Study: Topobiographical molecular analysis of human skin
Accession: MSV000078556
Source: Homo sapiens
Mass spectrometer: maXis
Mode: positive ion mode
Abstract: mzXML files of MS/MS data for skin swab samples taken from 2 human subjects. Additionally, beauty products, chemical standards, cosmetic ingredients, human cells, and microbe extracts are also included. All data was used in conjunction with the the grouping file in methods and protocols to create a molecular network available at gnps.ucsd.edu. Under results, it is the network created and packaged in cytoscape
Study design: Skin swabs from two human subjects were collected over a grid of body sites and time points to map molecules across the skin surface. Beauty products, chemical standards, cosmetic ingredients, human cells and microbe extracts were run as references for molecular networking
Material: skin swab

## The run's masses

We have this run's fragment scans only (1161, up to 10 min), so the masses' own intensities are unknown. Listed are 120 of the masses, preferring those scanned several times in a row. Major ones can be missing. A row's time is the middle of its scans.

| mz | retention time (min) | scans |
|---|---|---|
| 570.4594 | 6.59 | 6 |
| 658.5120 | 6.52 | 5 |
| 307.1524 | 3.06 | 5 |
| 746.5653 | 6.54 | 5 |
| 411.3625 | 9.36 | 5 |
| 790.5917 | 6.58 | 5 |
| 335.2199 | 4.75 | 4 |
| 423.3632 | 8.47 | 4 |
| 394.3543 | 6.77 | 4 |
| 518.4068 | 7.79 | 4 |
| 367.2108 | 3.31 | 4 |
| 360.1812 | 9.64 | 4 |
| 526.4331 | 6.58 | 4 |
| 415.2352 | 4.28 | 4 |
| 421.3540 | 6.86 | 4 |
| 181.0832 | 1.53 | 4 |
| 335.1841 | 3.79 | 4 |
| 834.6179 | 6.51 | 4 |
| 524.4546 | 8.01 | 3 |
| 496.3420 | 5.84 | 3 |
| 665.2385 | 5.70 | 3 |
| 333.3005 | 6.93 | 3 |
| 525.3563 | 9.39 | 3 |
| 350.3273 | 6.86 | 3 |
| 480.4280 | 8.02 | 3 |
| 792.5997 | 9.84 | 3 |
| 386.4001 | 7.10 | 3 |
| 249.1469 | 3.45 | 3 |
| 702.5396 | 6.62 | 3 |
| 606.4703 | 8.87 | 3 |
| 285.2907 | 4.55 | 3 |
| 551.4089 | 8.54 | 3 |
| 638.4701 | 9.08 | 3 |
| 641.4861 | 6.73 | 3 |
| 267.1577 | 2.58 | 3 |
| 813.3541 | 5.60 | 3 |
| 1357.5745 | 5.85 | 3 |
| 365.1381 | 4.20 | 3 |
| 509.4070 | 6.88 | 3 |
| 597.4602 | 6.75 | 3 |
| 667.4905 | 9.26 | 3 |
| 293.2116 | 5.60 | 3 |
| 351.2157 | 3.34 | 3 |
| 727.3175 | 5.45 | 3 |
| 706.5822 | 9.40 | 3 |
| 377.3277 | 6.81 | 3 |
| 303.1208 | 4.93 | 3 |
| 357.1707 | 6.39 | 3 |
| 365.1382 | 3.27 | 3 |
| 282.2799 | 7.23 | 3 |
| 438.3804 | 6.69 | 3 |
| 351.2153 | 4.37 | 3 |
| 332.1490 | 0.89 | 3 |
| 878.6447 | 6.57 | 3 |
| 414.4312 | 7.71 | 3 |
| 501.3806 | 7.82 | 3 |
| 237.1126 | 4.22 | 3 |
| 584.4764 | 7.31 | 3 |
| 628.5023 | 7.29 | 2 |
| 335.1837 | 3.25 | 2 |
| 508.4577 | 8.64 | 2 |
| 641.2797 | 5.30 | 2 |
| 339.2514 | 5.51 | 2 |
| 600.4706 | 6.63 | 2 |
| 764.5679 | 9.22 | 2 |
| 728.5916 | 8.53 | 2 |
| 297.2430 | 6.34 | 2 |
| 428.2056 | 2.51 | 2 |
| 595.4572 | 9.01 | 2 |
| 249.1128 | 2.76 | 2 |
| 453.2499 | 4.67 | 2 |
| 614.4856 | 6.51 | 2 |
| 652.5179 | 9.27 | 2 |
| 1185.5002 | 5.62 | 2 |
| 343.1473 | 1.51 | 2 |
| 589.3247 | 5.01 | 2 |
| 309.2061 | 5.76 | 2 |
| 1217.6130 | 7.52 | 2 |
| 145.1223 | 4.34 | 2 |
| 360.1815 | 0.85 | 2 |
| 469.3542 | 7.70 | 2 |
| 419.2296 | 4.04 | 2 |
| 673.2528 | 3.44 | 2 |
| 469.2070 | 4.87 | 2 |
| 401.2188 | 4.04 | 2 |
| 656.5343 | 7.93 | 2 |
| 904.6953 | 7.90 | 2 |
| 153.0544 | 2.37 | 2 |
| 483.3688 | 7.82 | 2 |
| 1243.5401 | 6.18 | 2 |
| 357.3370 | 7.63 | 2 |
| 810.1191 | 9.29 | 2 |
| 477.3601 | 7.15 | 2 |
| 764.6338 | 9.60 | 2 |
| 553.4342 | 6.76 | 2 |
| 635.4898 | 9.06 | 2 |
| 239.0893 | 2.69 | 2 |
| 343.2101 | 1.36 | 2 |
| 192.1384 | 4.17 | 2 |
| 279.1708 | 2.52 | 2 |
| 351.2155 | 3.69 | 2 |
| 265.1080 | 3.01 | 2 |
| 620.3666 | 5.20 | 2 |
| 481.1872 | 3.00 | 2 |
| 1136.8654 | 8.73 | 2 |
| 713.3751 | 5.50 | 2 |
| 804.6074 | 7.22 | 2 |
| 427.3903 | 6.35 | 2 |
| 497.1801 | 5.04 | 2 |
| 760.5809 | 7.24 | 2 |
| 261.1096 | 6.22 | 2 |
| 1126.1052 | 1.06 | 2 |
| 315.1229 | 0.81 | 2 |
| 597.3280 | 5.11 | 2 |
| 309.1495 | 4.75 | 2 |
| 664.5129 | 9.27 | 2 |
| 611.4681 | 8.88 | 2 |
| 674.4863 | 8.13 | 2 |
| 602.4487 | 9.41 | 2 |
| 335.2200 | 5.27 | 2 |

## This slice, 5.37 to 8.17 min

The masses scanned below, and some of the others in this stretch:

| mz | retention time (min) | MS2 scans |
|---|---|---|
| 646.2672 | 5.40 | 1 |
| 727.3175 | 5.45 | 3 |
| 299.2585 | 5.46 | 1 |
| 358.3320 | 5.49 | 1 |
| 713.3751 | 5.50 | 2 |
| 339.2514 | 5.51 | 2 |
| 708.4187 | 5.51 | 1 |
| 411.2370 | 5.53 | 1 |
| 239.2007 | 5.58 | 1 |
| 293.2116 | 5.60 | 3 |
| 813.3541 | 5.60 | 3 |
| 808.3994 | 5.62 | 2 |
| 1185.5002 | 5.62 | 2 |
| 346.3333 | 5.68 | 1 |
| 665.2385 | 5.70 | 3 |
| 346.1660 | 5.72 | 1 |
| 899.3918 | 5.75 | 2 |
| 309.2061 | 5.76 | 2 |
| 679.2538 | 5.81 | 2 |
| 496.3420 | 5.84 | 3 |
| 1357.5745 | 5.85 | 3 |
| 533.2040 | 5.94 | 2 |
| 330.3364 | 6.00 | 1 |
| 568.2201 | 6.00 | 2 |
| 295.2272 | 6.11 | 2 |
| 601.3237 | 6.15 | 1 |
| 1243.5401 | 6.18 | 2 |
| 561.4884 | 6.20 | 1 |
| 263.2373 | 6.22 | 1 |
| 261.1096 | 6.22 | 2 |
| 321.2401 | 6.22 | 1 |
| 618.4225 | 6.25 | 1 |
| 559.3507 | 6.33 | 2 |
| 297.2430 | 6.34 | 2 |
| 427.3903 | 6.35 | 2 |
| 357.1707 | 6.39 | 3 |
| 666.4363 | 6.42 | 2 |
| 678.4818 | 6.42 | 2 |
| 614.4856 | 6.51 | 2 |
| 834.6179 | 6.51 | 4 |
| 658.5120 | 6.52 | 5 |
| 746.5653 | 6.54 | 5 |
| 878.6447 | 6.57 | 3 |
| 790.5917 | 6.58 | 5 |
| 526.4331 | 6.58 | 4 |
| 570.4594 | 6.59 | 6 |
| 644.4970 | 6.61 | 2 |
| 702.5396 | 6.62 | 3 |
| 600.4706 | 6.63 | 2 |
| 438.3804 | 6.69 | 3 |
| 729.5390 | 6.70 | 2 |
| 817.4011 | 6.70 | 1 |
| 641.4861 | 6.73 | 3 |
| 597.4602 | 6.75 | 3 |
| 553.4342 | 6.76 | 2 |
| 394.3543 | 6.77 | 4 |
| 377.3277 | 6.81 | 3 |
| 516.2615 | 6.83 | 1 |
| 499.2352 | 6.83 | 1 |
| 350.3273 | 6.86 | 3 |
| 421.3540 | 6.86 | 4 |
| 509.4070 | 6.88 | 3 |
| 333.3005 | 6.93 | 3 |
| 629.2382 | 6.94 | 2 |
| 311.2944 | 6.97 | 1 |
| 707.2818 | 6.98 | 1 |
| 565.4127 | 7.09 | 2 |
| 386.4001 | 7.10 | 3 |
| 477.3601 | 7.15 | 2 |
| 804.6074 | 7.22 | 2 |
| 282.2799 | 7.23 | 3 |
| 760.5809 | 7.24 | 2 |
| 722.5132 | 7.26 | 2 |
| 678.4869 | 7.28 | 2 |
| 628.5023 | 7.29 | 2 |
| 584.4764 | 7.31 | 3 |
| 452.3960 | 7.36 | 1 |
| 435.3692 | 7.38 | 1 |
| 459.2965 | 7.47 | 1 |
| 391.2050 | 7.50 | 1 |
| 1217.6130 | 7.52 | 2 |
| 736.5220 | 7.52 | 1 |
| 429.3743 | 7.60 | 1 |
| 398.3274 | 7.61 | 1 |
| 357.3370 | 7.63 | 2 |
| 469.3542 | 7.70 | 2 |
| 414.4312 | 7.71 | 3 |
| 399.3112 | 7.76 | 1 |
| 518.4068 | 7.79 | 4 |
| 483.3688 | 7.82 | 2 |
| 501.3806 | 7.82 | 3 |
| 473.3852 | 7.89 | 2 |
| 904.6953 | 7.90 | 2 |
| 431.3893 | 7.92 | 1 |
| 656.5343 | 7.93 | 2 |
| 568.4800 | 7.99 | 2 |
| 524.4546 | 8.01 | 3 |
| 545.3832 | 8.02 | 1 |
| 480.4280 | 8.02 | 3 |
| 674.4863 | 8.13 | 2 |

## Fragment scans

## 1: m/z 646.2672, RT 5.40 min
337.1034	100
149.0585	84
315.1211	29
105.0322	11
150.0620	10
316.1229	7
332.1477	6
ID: [2M+NH4]+ of C18H18O5, probably Diethylene glycol dibenzoate, O=C(OCCOCCOC(=O)c1ccccc1)c1ccccc1. Another ion of the same compound would help confirm this.
Peak assignments:
105.0322 C7H5O+ benzoyl
149.0585 C9H9O2+ (*CCOC(=O)c1ccccc1)
315.1211 C18H19O5+
332.1477 C18H22NO5+
337.1034 C20H17O5+

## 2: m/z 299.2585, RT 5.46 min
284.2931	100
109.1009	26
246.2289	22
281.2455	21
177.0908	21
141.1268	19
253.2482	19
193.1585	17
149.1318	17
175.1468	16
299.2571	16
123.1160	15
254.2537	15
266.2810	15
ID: Best ion formula, uncertain: C18H35O3+. Much of the strong signal is not assigned to this ion.

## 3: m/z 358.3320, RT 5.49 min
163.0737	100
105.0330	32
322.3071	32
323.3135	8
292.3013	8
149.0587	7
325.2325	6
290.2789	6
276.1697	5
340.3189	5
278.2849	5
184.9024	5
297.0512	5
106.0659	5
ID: Best ion formula, uncertain: C21H44NO3+.

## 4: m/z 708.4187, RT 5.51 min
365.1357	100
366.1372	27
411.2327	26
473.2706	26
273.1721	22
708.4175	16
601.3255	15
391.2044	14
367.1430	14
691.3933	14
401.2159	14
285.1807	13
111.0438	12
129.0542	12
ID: Best ion formula, uncertain: C34H62NO14+. A better scan would help confirm this.
Peak assignments:
111.0438 C6H7O2+
129.0542 C6H9O3+
285.1807 C19H25O2+
365.1357 C22H21O5+
401.2159 C20H33O8+
411.2327 C22H35O7+
473.2706 C24H41O9+
708.4175 C34H62NO14+ precursor

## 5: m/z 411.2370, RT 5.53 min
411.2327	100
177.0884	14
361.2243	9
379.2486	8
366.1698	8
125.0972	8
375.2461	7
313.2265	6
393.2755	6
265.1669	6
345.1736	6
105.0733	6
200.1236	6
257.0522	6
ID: Composition C20H36NaO7+; not identified further. Another ion of the same compound would help confirm this.

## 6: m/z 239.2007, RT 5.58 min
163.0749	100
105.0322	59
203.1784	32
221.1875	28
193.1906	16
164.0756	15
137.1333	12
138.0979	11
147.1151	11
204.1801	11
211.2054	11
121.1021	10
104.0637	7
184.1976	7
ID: Best ion formula, uncertain: C15H27O2+. Much of the strong signal is not assigned to this ion.

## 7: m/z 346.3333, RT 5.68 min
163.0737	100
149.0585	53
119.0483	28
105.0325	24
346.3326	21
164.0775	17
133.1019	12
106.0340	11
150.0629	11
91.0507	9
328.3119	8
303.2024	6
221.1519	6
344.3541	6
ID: Best ion formula, uncertain: C20H44NO3+. A better scan would help confirm this. Much of the strong signal is not assigned to this ion.

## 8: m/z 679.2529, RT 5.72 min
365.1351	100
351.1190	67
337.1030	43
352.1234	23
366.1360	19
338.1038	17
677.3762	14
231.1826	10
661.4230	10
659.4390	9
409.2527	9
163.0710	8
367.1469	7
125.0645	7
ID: Tentatively 2-(2-benzoyloxyethoxy)ethyl 4-methylbenzoate, Cc1ccc(C(=O)OCCOCCOC(=O)c2ccccc2)cc1 (C19H20O5, [2M+Na]+). Likely class: Benzene and substituted derivatives. Another ion of the same compound would help confirm this.
Peak assignments:
163.0710 C8H12NaO2+

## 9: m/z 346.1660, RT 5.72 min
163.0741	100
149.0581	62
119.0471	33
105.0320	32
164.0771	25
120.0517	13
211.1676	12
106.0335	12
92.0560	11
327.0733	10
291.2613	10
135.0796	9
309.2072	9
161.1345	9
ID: Best ion formula, uncertain: C19H24NO5+.
Peak assignments:
105.0320 C7H5O+
119.0471 C8H7O+
135.0796 C9H11O+
149.0581 C9H9O2+
163.0741 C10H11O2+

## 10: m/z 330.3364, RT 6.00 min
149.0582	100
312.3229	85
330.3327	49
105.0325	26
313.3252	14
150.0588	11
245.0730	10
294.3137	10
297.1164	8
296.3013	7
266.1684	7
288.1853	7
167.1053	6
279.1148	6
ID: Best ion formula, uncertain: C20H44NO2+.

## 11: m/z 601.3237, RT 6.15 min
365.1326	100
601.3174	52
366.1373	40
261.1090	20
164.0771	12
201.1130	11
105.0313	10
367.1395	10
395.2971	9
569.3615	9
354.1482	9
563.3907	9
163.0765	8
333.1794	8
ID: Best ion formula, uncertain: C30H49O12+. A better scan would help confirm this. Much of the strong signal is not assigned to this ion.

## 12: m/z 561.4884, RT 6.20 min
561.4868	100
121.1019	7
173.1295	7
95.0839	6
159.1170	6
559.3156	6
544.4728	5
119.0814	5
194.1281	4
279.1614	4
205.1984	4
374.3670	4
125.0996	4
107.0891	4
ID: Best ion formula, uncertain: C36H65O4+. Another ion of the same compound would help confirm this.

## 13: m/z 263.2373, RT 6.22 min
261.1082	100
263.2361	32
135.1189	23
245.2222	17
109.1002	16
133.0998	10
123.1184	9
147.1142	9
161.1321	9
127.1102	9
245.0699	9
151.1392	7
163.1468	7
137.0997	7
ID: Best ion formula, uncertain: C18H31O+. A better scan would help confirm this. Much of the strong signal is not assigned to this ion.

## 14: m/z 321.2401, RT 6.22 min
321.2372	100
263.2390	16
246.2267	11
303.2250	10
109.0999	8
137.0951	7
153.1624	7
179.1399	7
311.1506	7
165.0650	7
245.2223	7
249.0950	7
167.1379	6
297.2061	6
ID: Best ion formula, uncertain: C20H33O3+. A better scan would help confirm this.

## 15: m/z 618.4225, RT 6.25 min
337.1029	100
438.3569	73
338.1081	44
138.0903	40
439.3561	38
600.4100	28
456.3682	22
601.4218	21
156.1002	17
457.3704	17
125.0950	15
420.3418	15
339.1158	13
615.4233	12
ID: Best ion formula, uncertain: C32H60NO10+.
Peak assignments:
125.0950 C8H13O+
138.0903 C8H12NO+
156.1002 C8H14NO2+
420.3418 C26H46NO3+
438.3569 C26H48NO4+
439.3561 C30H47O2+
456.3682 C26H50NO5+
600.4100 C32H58NO9+ loss of H2O

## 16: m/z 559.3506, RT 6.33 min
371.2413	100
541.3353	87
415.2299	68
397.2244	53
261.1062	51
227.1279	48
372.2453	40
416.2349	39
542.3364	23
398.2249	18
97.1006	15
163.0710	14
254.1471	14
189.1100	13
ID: Best ion formula, uncertain: C29H51O10+.
Peak assignments:
97.1006 C7H13+
189.1100 C9H17O4+
227.1279 C12H19O4+
371.2413 C20H35O6+
415.2299 C21H35O8+
541.3353 C29H49O9+ loss of H2O

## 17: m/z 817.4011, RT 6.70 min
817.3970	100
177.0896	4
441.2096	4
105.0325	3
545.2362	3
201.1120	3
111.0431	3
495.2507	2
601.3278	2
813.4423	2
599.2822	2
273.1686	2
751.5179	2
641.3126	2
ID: Best ion formula, uncertain: C41H62NaO15+. Another ion of the same compound would help confirm this.
Peak assignments:
105.0325 C7H5O+
111.0431 C6H7O2+
177.0896 C11H13O2+
201.1120 C10H17O4+
273.1686 C14H25O5+
817.3970 C41H62NaO15+ precursor

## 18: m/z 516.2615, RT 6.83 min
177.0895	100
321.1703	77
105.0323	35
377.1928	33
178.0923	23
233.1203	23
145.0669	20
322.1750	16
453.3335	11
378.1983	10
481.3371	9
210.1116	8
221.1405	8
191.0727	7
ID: Best ion formula, uncertain: C28H38NO8+. A better scan would help confirm this.
Peak assignments:
105.0323 C7H5O+
177.0895 C11H13O2+
210.1116 C11H16NO3+
377.1928 C21H29O6+

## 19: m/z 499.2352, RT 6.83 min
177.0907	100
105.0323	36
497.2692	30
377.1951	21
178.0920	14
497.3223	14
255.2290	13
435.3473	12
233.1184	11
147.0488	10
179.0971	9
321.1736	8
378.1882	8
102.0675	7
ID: Best ion formula, uncertain: C28H35O8+. Another ion of the same compound would help confirm this.
Peak assignments:
105.0323 C7H5O+
177.0907 C11H13O2+
377.1951 C21H29O6+

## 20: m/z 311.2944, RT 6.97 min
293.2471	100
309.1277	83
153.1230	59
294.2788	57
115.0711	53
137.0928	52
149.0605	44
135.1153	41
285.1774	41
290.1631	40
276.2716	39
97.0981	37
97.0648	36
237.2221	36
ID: Best ion formula, uncertain: C20H39O2+. A better scan would help confirm this. Much of the strong signal is not assigned to this ion.

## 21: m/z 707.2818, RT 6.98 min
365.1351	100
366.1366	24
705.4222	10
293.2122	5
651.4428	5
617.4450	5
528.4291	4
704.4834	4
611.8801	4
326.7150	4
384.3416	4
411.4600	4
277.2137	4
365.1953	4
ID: [2M+Na]+ of C20H22O5; a weak lead is Di(propylene glycol) dibenzoate, CC(COCC(C)OC(=O)c1ccccc1)OC(=O)c1ccccc1 or something close to it. Another ion of the same compound would help confirm this.

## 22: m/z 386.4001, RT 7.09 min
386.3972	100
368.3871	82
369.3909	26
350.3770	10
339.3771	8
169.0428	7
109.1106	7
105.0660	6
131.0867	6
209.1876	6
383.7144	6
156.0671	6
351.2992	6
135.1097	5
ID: Best ion formula, uncertain: C24H52NO2+.
Peak assignments:
209.1876 C14H25O+
350.3770 C24H48N+ loss of 2 H2O
368.3871 C24H50NO+ loss of H2O
386.3972 C24H52NO2+ precursor

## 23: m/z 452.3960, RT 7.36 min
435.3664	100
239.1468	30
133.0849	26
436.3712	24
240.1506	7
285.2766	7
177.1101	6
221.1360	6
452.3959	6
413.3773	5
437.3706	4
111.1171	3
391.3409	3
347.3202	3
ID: [M+NH4]+ of C24H50O6; a weak lead is CCCCCCCCCCCCCCOCCOCCOCCOCCOCCO or something close to it. Likely class: Organooxygen compounds.
Peak assignments:
239.1468 C10H23O6+
435.3664 C24H51O6+ loss of NH3
452.3959 C24H54NO6+ precursor

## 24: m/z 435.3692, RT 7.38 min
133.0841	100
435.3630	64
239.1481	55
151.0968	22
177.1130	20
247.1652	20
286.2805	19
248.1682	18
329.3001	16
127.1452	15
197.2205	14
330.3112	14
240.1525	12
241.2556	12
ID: Comes out with scan 23, and the two masses fit one molecule, C24H50O6, as [M+NH4]+ there and [M+H]+ here. That would make the ion C24H51O6+.
Peak assignments:
127.1452 C9H19+
151.0968 C6H15O4+
239.1481 C10H23O6+
329.3001 C20H41O3+
435.3630 C24H51O6+ precursor
Ranked candidates for C24H50O6 [M+H]+:
CCCCCCCCCCCCCCOCCOCCOCCOCCOCCO: 48%
not listed: 52%

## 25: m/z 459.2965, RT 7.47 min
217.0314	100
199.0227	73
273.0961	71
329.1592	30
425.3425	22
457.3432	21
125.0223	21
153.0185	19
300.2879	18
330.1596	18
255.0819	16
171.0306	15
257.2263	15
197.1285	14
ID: Best ion formula, uncertain: C24H43O8+.
Peak assignments:
125.0223 C6H5O3+
153.0185 C7H5O4+
199.0227 C8H7O6+
217.0314 C8H9O7+
273.0961 C12H17O7+
329.1592 C16H25O7+
Ranked candidates for C24H42O8 [M+H]+:
tetratert-butyl butane-1,2,3,4-tetracarboxylate, CC(C)(C)OC(=O)CC(C(=O)OC(C)(C)C)C(CC(=O)OC(C)(C)C)C(=O)OC(C)(C)C: 18%
tetrakis(2-methylpropyl) butane-1,2,3,4-tetracarboxylate, CC(C)COC(=O)CC(C(=O)OCC(C)C)C(CC(=O)OCC(C)C)C(=O)OCC(C)C: 5%
tetrabutyl butane-1,2,3,4-tetracarboxylate, CCCCOC(=O)CC(C(=O)OCCCC)C(CC(=O)OCCCC)C(=O)OCCCC: 4%
tetratert-butyl butane-1,1,4,4-tetracarboxylate, CC(C)(C)OC(=O)C(CCC(C(=O)OC(C)(C)C)C(=O)OC(C)(C)C)C(=O)OC(C)(C)C: 3%
not listed: 70%

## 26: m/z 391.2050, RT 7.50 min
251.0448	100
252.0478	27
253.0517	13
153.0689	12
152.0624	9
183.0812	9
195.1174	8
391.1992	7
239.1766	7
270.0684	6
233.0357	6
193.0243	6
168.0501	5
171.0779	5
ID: [M+H]+ of C22H31O4P; probably Isodecyl diphenyl phosphate, CC(C)CCCCCCCOP(=O)(Oc1ccccc1)Oc1ccccc1 or a near isomer. Likely class: Organic phosphoric acids and derivatives.
Peak assignments:
153.0689 C12H9+
195.1174 C15H15+
233.0357 C12H10O3P+
251.0448 C12H12O4P+
391.1992 C22H32O4P+ precursor
Ranked candidates for C22H31O4P [M+H]+:
Isodecyl diphenyl phosphate, CC(C)CCCCCCCOP(=O)(Oc1ccccc1)Oc1ccccc1: 43%
diphenyl 2-propylheptyl phosphate, CCCCCC(CCC)COP(=O)(Oc1ccccc1)Oc1ccccc1: 11%
decyl diphenyl phosphate, CCCCCCCCCCOP(=O)(Oc1ccccc1)Oc1ccccc1: 6%
not listed: 40%

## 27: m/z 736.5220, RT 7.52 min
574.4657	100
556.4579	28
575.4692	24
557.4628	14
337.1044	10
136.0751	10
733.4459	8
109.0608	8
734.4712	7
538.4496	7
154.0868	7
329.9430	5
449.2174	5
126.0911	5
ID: Best ion formula, uncertain: C36H75NNaO12+. Another ion of the same compound would help confirm this.
Peak assignments:
109.0608 C5H10NaO+
126.0911 C7H12NO+
136.0751 C8H10NO+
154.0868 C8H12NO2+
574.4657 C32H64NO7+

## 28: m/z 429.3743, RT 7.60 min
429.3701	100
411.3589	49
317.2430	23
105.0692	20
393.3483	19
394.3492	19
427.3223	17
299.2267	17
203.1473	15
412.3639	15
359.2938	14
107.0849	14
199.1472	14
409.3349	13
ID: Best ion formula, uncertain: C29H49O2+.

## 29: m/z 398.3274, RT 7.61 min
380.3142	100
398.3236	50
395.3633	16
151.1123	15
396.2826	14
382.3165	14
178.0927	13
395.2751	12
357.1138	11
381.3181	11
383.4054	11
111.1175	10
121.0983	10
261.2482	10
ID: Best ion formula, uncertain: C23H44NO4+.
Peak assignments:
111.1175 C8H15+
151.1123 C10H15O+
380.3142 C23H42NO3+ loss of H2O
398.3236 C23H44NO4+ precursor

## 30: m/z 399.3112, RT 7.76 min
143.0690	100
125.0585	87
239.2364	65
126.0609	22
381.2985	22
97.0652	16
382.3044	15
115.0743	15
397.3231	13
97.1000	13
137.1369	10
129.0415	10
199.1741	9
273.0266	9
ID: Ion C23H43O5+, likely [M+H]+ of C23H42O5; structure open.
Peak assignments:
97.0652 C6H9O+
97.1000 C7H13+
115.0743 C6H11O2+
125.0585 C7H9O2+
143.0690 C7H11O3+
239.2364 C16H31O+
381.2985 C23H41O4+ loss of H2O

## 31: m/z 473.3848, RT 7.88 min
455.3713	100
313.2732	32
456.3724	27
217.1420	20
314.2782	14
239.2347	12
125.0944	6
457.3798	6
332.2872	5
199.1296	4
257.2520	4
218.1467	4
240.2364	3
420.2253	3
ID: Best ion formula, uncertain: C27H53O6+.
Peak assignments:
125.0944 C8H13O+
199.1296 C11H19O3+
217.1420 C11H21O4+
239.2347 C16H31O+
313.2732 C19H37O3+
455.3713 C27H51O5+ loss of H2O

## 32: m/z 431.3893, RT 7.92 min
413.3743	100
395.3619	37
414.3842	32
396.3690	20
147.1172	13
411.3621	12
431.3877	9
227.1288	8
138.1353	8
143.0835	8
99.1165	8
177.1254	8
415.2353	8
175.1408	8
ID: Best ion formula, uncertain: C29H51O2+.
Peak assignments:
99.1165 C7H15+
143.0835 C11H11+
147.1172 C11H15+
177.1254 C12H17O+
395.3619 C29H47+ loss of 2 H2O
413.3743 C29H49O+ loss of H2O
431.3877 C29H51O2+ precursor

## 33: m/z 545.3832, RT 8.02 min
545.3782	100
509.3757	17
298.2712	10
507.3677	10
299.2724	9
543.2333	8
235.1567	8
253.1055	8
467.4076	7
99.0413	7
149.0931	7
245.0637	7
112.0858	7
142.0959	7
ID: Best ion formula, uncertain: C28H58KO7+. Another ion of the same compound would help confirm this.

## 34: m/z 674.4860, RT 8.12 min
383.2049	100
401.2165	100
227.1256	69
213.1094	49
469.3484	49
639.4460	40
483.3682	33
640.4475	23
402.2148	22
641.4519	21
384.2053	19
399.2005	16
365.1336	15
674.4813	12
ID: Composition C36H68NO10+; not identified further. Likely class: Glycerolipids.
Peak assignments:
213.1094 C11H17O4+
227.1256 C12H19O4+
401.2165 C20H33O8+
469.3484 C27H49O6+
483.3682 C28H51O6+
639.4460 C36H63O9+ loss of H2O + NH3
674.4813 C36H68NO10+ precursor

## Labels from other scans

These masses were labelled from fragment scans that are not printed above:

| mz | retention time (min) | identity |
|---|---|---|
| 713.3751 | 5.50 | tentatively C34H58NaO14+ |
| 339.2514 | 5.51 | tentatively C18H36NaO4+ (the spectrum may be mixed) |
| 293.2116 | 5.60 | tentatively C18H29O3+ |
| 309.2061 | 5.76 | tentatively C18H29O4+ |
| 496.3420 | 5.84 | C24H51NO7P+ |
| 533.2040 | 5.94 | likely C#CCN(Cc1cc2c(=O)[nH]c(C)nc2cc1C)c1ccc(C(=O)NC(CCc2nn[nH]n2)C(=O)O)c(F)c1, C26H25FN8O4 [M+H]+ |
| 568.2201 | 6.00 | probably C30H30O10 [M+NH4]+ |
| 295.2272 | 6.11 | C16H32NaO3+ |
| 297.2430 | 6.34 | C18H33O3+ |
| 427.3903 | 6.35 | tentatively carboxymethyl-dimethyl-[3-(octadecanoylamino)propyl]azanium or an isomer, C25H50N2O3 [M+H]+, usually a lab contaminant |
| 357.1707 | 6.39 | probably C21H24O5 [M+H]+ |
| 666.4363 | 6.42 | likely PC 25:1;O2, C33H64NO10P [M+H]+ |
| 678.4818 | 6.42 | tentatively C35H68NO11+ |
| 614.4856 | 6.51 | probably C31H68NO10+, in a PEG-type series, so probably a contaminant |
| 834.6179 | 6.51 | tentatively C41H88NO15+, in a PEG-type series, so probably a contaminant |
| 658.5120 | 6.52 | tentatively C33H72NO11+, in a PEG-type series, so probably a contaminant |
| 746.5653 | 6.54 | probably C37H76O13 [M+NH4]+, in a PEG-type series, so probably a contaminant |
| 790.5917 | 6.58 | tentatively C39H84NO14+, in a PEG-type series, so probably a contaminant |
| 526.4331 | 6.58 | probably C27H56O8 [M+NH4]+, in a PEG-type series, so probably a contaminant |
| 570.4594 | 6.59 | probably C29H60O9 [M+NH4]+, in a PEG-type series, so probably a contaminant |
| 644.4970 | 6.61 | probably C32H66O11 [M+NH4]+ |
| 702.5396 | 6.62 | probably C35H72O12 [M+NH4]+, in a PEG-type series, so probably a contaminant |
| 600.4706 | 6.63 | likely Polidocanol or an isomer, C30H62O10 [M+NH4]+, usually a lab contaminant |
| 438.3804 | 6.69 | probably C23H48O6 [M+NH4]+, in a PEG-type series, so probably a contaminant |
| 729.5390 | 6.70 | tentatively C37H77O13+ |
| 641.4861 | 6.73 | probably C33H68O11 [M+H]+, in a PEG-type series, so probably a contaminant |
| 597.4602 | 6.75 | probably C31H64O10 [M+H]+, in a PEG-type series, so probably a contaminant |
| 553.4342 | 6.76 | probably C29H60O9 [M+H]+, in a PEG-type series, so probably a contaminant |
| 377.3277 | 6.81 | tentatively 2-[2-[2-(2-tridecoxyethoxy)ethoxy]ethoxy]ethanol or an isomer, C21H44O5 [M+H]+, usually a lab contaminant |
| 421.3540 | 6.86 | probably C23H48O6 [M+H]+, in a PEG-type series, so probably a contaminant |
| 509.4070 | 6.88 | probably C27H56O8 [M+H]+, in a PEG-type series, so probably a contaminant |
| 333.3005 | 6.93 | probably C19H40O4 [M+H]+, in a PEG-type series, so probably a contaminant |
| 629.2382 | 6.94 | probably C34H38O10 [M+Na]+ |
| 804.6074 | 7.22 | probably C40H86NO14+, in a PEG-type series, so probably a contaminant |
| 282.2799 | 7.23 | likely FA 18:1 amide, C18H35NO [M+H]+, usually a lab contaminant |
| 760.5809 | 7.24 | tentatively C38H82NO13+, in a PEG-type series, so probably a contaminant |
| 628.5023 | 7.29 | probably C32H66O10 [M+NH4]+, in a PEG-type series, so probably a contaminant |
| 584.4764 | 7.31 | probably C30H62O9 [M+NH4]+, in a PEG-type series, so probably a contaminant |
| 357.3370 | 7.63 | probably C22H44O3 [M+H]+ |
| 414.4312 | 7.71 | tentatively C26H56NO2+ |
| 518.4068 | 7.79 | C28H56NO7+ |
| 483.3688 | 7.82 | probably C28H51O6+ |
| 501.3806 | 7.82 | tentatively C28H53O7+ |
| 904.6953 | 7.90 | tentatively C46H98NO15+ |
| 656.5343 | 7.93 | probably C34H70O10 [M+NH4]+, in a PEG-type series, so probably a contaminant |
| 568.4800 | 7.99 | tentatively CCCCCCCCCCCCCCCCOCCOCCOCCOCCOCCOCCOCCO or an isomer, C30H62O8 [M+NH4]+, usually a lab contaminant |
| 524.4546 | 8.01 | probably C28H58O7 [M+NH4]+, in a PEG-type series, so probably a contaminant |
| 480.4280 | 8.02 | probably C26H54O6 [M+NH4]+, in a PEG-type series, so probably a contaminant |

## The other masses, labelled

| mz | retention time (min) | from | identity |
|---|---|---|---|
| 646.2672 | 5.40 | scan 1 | likely Diethylene glycol dibenzoate, C18H18O5 [2M+NH4]+, usually a lab contaminant |
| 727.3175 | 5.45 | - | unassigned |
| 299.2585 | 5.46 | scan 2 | tentatively C18H35O3+ (the spectrum may be mixed) |
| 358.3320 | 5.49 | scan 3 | tentatively C21H44NO3+ |
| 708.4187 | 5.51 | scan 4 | tentatively C34H62NO14+ |
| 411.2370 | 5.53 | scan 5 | probably C20H36NaO7+ |
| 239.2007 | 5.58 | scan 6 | tentatively C15H27O2+ (the spectrum may be mixed) |
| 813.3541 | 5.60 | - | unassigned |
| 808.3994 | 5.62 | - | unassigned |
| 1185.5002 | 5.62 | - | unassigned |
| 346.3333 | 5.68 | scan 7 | tentatively C20H44NO3+ (the spectrum may be mixed) |
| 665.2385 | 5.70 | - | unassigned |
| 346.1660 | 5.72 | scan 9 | tentatively C19H24NO5+ |
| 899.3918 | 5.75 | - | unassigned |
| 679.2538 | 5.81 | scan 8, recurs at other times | tentatively 2-(2-benzoyloxyethoxy)ethyl 4-methylbenzoate, C19H20O5 [2M+Na]+, usually a lab contaminant (perhaps background, or a peak's tail) |
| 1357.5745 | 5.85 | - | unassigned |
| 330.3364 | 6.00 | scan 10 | tentatively C20H44NO2+ |
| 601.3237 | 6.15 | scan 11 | tentatively C30H49O12+ (the spectrum may be mixed) |
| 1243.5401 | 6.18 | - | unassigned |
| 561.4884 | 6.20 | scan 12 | tentatively C36H65O4+ |
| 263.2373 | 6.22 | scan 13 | tentatively C18H31O+ (the spectrum may be mixed) |
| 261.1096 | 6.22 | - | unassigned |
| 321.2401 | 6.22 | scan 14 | tentatively C20H33O3+ |
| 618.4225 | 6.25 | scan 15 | tentatively C32H60NO10+ |
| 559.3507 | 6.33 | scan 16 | tentatively C29H51O10+ |
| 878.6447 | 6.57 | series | likely an ethoxylated polymer, one of a series 44.026 Da apart in neutral mass |
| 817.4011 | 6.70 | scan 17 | tentatively C41H62NaO15+ |
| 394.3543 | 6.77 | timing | probably [M+NH4]+ of the molecule that gives 377.3277 (C21H44O5), usually a lab contaminant |
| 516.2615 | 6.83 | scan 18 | tentatively C28H38NO8+ |
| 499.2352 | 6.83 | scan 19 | tentatively C28H35O8+ |
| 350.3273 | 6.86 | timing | probably [M+NH4]+ of the molecule that gives 333.3005 (C19H40O4), in a PEG-type series, so probably a contaminant |
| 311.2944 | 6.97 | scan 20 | tentatively C20H39O2+ (the spectrum may be mixed) |
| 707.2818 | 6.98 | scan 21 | tentatively Di(propylene glycol) dibenzoate or an isomer, C20H22O5 [2M+Na]+, usually a lab contaminant |
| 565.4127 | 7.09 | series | likely an ethoxylated polymer, one of a series 44.026 Da apart in neutral mass |
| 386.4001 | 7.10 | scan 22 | tentatively C24H52NO2+ |
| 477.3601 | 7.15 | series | likely an ethoxylated polymer, one of a series 44.026 Da apart in neutral mass |
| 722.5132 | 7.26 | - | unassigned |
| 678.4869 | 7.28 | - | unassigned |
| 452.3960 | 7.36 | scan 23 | tentatively CCCCCCCCCCCCCCOCCOCCOCCOCCOCCO or an isomer, C24H50O6 [M+NH4]+, usually a lab contaminant |
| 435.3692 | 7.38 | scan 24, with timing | probably [M+H]+ of the molecule that gives 452.3960 (tentatively CCCCCCCCCCCCCCOCCOCCOCCOCCOCCO or an isomer), usually a lab contaminant |
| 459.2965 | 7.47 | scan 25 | tentatively C24H43O8+ |
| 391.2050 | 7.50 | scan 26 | likely Isodecyl diphenyl phosphate or an isomer, C22H31O4P [M+H]+, usually a lab contaminant |
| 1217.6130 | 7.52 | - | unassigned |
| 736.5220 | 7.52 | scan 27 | tentatively C36H75NNaO12+ |
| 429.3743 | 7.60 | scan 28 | tentatively C29H49O2+ |
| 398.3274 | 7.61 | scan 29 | tentatively C23H44NO4+ |
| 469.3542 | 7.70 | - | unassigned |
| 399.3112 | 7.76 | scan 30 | probably C23H42O5 [M+H]+ |
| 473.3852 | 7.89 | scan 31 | tentatively C27H53O6+ |
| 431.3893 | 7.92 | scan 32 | tentatively C29H51O2+ |
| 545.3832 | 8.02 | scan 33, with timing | probably [M+K]+ of the molecule that gives 524.4546 (C28H58O7), in a PEG-type series, so probably a contaminant |
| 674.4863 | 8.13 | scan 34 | C36H68NO10+ |

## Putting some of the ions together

- At 6.81 min, 2 masses probably come from one molecule, tentatively 2-[2-[2-(2-tridecoxyethoxy)ethoxy]ethoxy]ethanol or an isomer (C21H44O5), usually a lab contaminant: 377.3277 [M+H]+ and 394.3543 [M+NH4]+.
- At 6.93 min, 2 masses probably come from one molecule, C19H40O4, in a PEG-type series, so probably a contaminant: 333.3005 [M+H]+ and 350.3273 [M+NH4]+.
- At 7.36 min, 2 masses probably come from one molecule, tentatively CCCCCCCCCCCCCCOCCOCCOCCOCCOCCO or an isomer (C24H50O6), usually a lab contaminant: 452.3960 [M+NH4]+ and 435.3692 [M+H]+.
- At 8.01 min, 2 masses probably come from one molecule, C28H58O7, in a PEG-type series, so probably a contaminant: 524.4546 [M+NH4]+ and 545.3832 [M+K]+.